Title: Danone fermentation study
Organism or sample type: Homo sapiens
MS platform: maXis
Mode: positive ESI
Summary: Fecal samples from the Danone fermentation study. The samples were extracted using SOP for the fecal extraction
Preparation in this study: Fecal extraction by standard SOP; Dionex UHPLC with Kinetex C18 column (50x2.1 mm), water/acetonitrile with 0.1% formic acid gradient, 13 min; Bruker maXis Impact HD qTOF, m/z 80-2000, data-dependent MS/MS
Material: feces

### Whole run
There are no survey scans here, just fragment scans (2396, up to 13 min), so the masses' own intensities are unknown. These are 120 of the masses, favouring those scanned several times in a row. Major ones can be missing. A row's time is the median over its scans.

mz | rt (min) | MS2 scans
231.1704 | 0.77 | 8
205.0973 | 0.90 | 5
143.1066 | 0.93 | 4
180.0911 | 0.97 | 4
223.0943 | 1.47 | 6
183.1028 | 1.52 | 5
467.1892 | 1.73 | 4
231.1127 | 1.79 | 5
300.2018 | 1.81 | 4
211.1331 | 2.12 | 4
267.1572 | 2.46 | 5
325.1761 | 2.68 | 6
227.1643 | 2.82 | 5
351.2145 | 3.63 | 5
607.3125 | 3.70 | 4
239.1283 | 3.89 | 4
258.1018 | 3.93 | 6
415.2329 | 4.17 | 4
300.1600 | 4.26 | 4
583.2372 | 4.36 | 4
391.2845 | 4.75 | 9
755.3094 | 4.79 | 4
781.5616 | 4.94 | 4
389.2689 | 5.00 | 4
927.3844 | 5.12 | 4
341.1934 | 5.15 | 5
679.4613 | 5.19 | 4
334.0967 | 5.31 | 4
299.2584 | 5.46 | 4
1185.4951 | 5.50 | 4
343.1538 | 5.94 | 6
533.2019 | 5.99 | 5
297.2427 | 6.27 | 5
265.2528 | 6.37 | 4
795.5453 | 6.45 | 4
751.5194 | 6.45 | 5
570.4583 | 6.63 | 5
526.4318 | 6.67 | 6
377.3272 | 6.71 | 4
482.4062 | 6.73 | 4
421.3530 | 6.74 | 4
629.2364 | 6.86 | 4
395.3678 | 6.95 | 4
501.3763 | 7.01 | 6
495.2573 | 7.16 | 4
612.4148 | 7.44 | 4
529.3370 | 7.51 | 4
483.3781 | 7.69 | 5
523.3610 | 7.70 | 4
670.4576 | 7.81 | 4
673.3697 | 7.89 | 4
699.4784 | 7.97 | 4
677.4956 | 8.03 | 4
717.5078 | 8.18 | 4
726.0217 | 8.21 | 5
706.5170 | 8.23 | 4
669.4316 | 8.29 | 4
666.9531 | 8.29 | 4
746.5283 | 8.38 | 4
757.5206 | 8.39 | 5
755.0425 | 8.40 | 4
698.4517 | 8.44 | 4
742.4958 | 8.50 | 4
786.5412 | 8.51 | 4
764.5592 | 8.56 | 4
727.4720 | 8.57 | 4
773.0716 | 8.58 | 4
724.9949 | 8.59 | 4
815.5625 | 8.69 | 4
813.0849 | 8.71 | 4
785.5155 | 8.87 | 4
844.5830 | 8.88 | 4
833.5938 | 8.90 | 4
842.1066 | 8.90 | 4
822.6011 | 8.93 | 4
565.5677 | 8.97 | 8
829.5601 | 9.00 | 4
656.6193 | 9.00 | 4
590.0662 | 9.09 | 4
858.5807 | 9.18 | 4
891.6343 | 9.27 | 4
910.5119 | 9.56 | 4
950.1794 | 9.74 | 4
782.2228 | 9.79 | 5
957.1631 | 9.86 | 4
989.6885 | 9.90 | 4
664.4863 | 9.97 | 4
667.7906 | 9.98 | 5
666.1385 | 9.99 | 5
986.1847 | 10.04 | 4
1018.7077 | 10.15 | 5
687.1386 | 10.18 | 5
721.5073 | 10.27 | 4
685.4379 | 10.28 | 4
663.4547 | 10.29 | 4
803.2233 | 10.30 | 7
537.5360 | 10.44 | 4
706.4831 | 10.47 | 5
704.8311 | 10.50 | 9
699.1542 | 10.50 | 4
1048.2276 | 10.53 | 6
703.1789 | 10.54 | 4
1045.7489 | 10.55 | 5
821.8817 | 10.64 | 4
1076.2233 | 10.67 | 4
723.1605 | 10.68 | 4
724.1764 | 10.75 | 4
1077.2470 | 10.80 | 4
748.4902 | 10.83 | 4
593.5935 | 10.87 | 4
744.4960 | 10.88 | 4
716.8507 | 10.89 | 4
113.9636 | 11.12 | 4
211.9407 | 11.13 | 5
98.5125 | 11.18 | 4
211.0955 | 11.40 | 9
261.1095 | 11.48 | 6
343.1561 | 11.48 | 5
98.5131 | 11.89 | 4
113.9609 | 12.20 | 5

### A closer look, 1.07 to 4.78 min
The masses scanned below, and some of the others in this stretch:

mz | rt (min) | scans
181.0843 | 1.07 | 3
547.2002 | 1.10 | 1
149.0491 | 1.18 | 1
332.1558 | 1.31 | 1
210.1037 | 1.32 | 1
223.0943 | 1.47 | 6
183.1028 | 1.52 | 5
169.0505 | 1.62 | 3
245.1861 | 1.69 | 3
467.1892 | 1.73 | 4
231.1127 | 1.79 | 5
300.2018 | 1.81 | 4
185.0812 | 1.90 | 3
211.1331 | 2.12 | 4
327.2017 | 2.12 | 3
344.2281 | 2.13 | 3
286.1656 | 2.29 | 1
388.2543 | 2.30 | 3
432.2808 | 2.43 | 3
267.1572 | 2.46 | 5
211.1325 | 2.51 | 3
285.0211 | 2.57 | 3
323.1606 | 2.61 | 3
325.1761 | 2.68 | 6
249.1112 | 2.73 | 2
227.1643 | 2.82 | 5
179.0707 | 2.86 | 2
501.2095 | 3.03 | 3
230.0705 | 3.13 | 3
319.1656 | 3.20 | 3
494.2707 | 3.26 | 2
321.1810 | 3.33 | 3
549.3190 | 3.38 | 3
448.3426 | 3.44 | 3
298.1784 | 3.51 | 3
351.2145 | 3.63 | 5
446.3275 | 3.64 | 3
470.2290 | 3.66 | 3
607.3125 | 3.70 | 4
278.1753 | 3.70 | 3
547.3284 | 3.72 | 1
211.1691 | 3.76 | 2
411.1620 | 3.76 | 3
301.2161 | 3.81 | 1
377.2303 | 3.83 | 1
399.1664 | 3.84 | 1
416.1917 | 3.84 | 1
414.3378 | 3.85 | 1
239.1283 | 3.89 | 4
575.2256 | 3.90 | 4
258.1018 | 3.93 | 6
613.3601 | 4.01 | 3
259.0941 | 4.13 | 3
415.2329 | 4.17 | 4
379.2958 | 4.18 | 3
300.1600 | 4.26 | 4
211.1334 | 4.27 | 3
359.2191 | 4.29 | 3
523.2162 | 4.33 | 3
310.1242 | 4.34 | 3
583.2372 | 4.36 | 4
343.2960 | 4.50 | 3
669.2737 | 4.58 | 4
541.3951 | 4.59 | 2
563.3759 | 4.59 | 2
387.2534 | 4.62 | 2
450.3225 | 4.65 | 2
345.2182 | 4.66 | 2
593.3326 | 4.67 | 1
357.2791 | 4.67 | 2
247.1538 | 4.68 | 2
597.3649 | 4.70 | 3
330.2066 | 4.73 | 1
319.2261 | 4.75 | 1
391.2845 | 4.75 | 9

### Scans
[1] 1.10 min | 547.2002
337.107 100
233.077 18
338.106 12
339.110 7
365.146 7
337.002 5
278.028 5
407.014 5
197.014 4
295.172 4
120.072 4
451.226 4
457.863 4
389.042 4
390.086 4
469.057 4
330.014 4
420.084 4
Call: Level 4: C24H28ClFN8O4 | [M+H]+.
Assigned peaks:
451.226: C24H28FN6O2+ loss of HClN2O2
233.077: C9H9N6O2+

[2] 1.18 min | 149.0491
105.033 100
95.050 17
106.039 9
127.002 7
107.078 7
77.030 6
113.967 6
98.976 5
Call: Small ions: 95.050 C6H7O+. No formula scored well. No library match.

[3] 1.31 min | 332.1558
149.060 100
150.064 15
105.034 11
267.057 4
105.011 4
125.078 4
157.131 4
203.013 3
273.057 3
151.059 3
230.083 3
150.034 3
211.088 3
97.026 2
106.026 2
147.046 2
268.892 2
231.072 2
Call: No formula scored well. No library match.

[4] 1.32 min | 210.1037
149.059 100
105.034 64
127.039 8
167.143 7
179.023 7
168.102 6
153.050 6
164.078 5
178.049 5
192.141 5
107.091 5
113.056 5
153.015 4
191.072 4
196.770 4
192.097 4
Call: No formula scored well. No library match.

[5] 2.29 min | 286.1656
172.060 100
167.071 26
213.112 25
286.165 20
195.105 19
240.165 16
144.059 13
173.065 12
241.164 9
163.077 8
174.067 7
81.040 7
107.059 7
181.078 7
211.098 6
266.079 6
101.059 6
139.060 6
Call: Ion C14H24NO5+, likely [M+H]+ of C14H23NO5; structure open. This scan alone may not settle the call.
Assigned peaks:
286.165: precursor
213.112: C11H17O4+ loss of C3H7NO
172.060: C7H10NO4+ loss of C7H14O
139.060: C4H11O5+ loss of C10H13N
101.059: C5H9O2+ loss of C9H15NO3

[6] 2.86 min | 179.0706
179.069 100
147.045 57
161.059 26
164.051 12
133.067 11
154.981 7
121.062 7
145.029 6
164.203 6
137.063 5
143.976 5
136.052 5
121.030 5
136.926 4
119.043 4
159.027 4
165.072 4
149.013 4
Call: Ion C10H11O3+, likely [M+H]+ of C10H10O3; structure open.
Assigned peaks:
179.069: precursor
161.059: C10H9O2+ loss of H2O
147.045: C9H7O2+ loss of CH4O
145.029: C9H5O2+
Ranked candidates for C10H10O3 [M+H]+:
0.04 Coniferyl aldehyde, COc1cc(C=CC=O)ccc1O
0.04 3-(3-hydroxy-4-methoxyphenyl)prop-2-enal, COc1ccc(C=CC=O)cc1O
0.04 Methyl 4-hydroxycinnamate, COC(=O)C=Cc1ccc(O)cc1
0.88 other

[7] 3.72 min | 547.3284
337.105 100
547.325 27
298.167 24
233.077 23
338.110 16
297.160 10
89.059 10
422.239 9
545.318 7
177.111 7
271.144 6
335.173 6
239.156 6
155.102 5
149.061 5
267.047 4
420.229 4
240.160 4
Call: Ion C32H43N4O4+, likely [M+H]+ of C32H42N4O4; structure open. This scan alone may not settle the call.
Assigned peaks:
337.105: C18H15N3O4+•
298.167: C18H22N2O2+•
297.160: C18H21N2O2+
271.144: C16H19N2O2+

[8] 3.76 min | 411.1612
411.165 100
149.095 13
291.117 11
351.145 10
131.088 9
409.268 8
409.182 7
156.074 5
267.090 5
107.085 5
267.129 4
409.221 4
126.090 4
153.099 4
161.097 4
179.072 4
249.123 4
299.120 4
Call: Small ions: 107.085 C8H11+. No formula scored well. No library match.

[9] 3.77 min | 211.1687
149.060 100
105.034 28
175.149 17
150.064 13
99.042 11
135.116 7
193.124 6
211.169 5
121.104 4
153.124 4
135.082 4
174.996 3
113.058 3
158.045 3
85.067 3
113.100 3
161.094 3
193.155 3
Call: Ion formula C13H23O2+; adduct and structure open. This scan alone may not settle the call. Much of the strong signal is not assigned to this ion.

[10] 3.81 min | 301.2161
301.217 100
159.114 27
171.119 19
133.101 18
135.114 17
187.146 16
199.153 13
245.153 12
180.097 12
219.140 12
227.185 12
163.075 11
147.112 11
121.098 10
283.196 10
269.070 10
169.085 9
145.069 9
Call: Ion formula probably C20H29O2+.

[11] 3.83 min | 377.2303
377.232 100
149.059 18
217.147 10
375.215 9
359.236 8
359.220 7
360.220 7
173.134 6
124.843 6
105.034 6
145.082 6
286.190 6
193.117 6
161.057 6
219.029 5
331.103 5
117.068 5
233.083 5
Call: Neutral losses: H2O to 359.220. No formula scored well. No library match.

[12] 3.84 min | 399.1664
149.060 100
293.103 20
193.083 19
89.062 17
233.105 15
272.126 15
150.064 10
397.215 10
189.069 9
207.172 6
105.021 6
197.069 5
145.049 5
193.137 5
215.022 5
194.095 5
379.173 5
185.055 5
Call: Ion formula probably C20H23N4O5+.
Assigned peaks:
293.103: C16H13N4O2+ loss of C4H10O3
272.126: C14H16N4O2+•
233.105: C13H15NO3+•
185.055: C7H9N2O4+
149.060: C9H9O2+
145.049: C6H9O4+

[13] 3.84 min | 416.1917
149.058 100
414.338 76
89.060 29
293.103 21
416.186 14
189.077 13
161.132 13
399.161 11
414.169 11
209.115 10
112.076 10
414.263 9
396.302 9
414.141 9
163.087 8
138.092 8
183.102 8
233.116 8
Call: Ion formula probably C20H26N5O5+. This scan alone may not settle the call.
Assigned peaks:
189.077: C9H9N4O+
183.102: C10H15O3+
163.087: C9H11N2O+
161.132: C12H17+
149.058: C7H7N3O+•
112.076: C6H10NO+

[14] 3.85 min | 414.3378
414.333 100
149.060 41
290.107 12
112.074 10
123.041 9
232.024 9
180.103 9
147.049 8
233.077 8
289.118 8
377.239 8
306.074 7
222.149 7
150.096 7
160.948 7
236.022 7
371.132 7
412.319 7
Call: No formula scored well. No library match.

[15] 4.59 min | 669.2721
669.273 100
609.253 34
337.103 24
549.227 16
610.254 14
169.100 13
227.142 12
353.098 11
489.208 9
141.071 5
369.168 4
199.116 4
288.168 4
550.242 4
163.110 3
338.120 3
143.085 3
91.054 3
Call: Ion formula probably C30H46NaO15+. This scan alone may not settle the call.
Assigned peaks:
669.273: precursor
550.242: C28H38O11+•
489.208: C24H34NaO9+ loss of C6H12O6
369.168: C20H26NaO5+
227.142: C16H19O+
169.100: C13H13+
163.110: C9H16NaO+
143.085: C11H11+
91.054: C7H7+

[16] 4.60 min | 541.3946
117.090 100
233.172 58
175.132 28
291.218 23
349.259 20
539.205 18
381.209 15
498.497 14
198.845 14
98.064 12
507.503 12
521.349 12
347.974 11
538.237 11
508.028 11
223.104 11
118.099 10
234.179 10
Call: [M+H]+ of C27H56O10, probably PPG (9), CC(O)COC(C)COC(C)COC(C)COC(C)COC(C)COC(C)COC(C)COC(C)CO.

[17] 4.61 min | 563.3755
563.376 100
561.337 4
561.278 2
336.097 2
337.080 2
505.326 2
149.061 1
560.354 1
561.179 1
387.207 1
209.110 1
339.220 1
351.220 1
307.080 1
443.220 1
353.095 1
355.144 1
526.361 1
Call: Elutes with scan 16, and together they fit one molecule, C27H56O10, as [M+H]+ there and [M+Na]+ here. That would make the ion C27H56NaO10+.

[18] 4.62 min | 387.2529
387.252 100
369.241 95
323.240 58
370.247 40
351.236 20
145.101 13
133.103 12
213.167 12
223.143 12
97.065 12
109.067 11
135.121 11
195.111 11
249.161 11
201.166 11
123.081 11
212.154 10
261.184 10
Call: Ion formula C24H35O4+; adduct and structure open.

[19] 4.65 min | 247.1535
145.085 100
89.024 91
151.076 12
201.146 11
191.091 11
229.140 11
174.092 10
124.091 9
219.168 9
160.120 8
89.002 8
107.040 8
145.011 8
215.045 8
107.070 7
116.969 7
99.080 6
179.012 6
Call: Ion C12H23O5+, likely [M+H]+ of C12H22O5; structure open.
Assigned peaks:
191.091: C8H15O5+ loss of C4H8
151.076: C9H11O2+
145.085: C7H13O3+ loss of C5H10O2
107.070: C4H11O3+ loss of C8H12O2
99.080: C6H11O+ loss of C6H12O4
89.024: C3H5O3+ loss of C9H18O2
Ranked candidates for C12H22O5 [M+H]+:
0.22 butyl 2-(2-butoxy-2-oxoethoxy)acetate, CCCCOC(=O)COCC(=O)OCCCC
0.05 dibutyl (s)-malate, CCCCOC(=O)CC(O)C(=O)OCCCC
0.73 other

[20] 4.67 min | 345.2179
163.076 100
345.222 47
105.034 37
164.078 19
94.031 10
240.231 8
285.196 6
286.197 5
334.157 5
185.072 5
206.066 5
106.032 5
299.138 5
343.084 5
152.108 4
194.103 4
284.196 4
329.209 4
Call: Ion formula probably C20H29N2O3+. This scan alone may not settle the call.

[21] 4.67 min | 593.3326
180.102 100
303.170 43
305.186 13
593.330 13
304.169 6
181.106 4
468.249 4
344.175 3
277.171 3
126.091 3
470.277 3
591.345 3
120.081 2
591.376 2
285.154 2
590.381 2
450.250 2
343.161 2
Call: Tentatively Urobilinogen, CCC1=C(C)C(Cc2[nH]c(Cc3[nH]c(CC4NC(=O)C(C)=C4CC)c(C)c3CCC(=O)O)c(CCC(=O)O)c2C)NC1=O (C33H44N4O6, [M+H]+). Likely class: Tetrapyrroles and derivatives.
Assigned peaks:
593.330: precursor
305.186: C17H25N2O3+
304.169: C21H22NO+
303.170: C17H23N2O3+
180.102: C10H14NO2+
Ranked candidates for C33H44N4O6 [M+H]+:
0.61 Urobilinogen, CCC1=C(C)C(Cc2[nH]c(Cc3[nH]c(CC4NC(=O)C(C)=C4CC)c(C)c3CCC(=O)O)c(CCC(=O)O)c2C)NC1=O
0.06 CCC1=C(C)C(Cc2[nH]c(Cc3[nH]c(CC4NC(=O)C(CC)=C4C)c(C)c3CCC(=O)O)c(CCC(=O)O)c2C)NC1=O
0.33 other

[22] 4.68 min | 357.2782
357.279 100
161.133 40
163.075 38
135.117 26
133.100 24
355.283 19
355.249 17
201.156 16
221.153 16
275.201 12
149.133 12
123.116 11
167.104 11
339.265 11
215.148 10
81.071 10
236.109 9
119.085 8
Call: Ion formula probably C24H37O2+.

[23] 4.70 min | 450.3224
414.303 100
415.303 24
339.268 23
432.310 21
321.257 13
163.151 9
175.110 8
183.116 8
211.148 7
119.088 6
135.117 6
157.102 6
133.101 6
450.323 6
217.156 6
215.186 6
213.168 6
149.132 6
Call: Ion formula C26H44NO5+; adduct and structure open.

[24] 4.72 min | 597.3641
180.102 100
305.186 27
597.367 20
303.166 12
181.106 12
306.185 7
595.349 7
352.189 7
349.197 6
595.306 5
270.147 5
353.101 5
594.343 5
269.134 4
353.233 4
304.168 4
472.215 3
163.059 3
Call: Tentatively Stercobilinogen, CCC1C(=O)NC(Cc2[nH]c(Cc3[nH]c(CC4NC(=O)C(C)C4CC)c(C)c3CCC(=O)O)c(CCC(=O)O)c2C)C1C (C33H48N4O6, [M+H]+). Likely class: Tetrapyrroles and derivatives.
Assigned peaks:
597.367: precursor
353.101: C20H17O6+
306.185: C21H24NO+
305.186: C17H25N2O3+
303.166: C12H23N4O5+
180.102: C10H14NO2+
Ranked candidates for C33H48N4O6 [M+H]+:
0.51 Stercobilinogen, CCC1C(=O)NC(Cc2[nH]c(Cc3[nH]c(CC4NC(=O)C(C)C4CC)c(C)c3CCC(=O)O)c(CCC(=O)O)c2C)C1C
0.49 other

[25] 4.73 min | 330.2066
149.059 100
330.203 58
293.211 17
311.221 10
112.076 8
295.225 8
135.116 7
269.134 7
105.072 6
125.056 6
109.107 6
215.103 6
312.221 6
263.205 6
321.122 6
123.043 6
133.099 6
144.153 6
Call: Small ions: 135.116 C10H15+, 112.076 C6H10NO+. Candidate ion formulas, none certain: C20H28NO3+, score 0.21. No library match.

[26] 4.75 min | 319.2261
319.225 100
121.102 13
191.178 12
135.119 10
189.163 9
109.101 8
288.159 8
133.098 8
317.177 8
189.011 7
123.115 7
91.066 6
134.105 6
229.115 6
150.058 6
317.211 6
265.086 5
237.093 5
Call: Ion formula probably C20H31O3+.

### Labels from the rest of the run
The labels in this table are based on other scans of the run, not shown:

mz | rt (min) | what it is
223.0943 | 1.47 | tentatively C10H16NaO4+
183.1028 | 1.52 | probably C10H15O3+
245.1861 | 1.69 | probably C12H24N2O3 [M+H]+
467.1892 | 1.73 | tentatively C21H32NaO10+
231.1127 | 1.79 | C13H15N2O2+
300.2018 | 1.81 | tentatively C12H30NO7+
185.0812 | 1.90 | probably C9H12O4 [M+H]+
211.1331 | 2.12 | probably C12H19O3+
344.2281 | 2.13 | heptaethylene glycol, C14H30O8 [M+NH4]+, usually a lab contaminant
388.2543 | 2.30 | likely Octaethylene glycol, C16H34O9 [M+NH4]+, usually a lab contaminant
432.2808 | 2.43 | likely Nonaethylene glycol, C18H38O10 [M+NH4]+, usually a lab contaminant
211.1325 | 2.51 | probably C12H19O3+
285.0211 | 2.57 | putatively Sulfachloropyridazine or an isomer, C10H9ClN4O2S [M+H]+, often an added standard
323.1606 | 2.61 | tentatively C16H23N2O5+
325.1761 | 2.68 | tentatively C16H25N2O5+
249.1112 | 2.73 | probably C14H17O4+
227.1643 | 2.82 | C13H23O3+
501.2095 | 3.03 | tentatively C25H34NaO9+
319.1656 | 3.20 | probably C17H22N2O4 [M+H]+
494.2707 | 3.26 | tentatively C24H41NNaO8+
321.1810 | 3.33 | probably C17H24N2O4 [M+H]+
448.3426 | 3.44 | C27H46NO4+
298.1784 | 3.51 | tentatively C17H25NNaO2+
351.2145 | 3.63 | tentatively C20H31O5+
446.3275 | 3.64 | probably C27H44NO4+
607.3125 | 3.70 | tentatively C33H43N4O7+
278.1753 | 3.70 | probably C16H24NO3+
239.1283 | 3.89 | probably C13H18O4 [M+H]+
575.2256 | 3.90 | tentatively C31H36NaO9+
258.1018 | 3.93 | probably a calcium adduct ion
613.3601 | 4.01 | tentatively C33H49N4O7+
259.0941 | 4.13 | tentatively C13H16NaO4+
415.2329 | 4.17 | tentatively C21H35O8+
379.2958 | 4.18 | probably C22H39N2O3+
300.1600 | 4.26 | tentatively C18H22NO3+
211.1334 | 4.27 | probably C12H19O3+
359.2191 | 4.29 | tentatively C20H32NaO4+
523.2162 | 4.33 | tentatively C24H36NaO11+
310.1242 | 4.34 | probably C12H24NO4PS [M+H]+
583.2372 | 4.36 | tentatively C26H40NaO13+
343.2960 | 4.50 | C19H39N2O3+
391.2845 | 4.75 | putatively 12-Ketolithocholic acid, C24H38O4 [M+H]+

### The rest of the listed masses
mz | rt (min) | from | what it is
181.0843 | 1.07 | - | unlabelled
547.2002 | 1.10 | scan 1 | probably C24H28ClFN8O4 [M+H]+
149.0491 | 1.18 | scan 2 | unlabelled
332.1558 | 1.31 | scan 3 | unlabelled
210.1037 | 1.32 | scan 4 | unlabelled
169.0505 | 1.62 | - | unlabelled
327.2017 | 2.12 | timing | probably [M+H]+ of the molecule that gives 344.2281 (heptaethylene glycol), usually a lab contaminant
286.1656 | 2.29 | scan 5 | probably C14H23NO5 [M+H]+
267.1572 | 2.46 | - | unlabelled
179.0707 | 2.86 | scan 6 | probably C10H10O3 [M+H]+
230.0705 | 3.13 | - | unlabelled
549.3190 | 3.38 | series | likely an ethoxylated polymer, in a series 44.026 Da apart in neutral mass
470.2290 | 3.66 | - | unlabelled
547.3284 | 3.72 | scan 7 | probably C32H42N4O4 [M+H]+
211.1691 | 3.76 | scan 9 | probably C13H23O2+ (the spectrum may be mixed)
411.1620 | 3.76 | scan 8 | unlabelled
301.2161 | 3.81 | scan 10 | tentatively C20H29O2+
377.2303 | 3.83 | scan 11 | unlabelled
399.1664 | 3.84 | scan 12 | tentatively C20H23N4O5+
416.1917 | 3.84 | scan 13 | tentatively C20H26N5O5+
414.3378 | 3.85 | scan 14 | unlabelled
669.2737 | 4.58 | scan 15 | tentatively C30H46NaO15+
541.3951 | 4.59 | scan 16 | likely PPG (9), C27H56O10 [M+H]+, usually a lab contaminant
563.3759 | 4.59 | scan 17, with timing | probably [M+Na]+ of the molecule that gives 541.3951 (likely PPG (9)), usually a lab contaminant
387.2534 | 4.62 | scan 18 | probably C24H35O4+
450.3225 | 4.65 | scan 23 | probably C26H44NO5+
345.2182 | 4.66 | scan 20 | tentatively C20H29N2O3+
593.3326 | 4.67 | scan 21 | tentatively Urobilinogen, C33H44N4O6 [M+H]+
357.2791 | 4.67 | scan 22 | tentatively C24H37O2+
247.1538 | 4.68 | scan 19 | probably C12H22O5 [M+H]+
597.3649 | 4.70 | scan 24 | tentatively Stercobilinogen, C33H48N4O6 [M+H]+
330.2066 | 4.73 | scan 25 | unlabelled
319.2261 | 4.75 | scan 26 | tentatively C20H31O3+

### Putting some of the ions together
- At 2.13 min, 2 masses probably come from one molecule, heptaethylene glycol (C14H30O8), usually a lab contaminant: 344.2281 [M+NH4]+ and 327.2017 [M+H]+.
- At 4.59 min, 2 masses probably come from one molecule, likely PPG (9) (C27H56O10), usually a lab contaminant: 541.3951 [M+H]+ and 563.3759 [M+Na]+.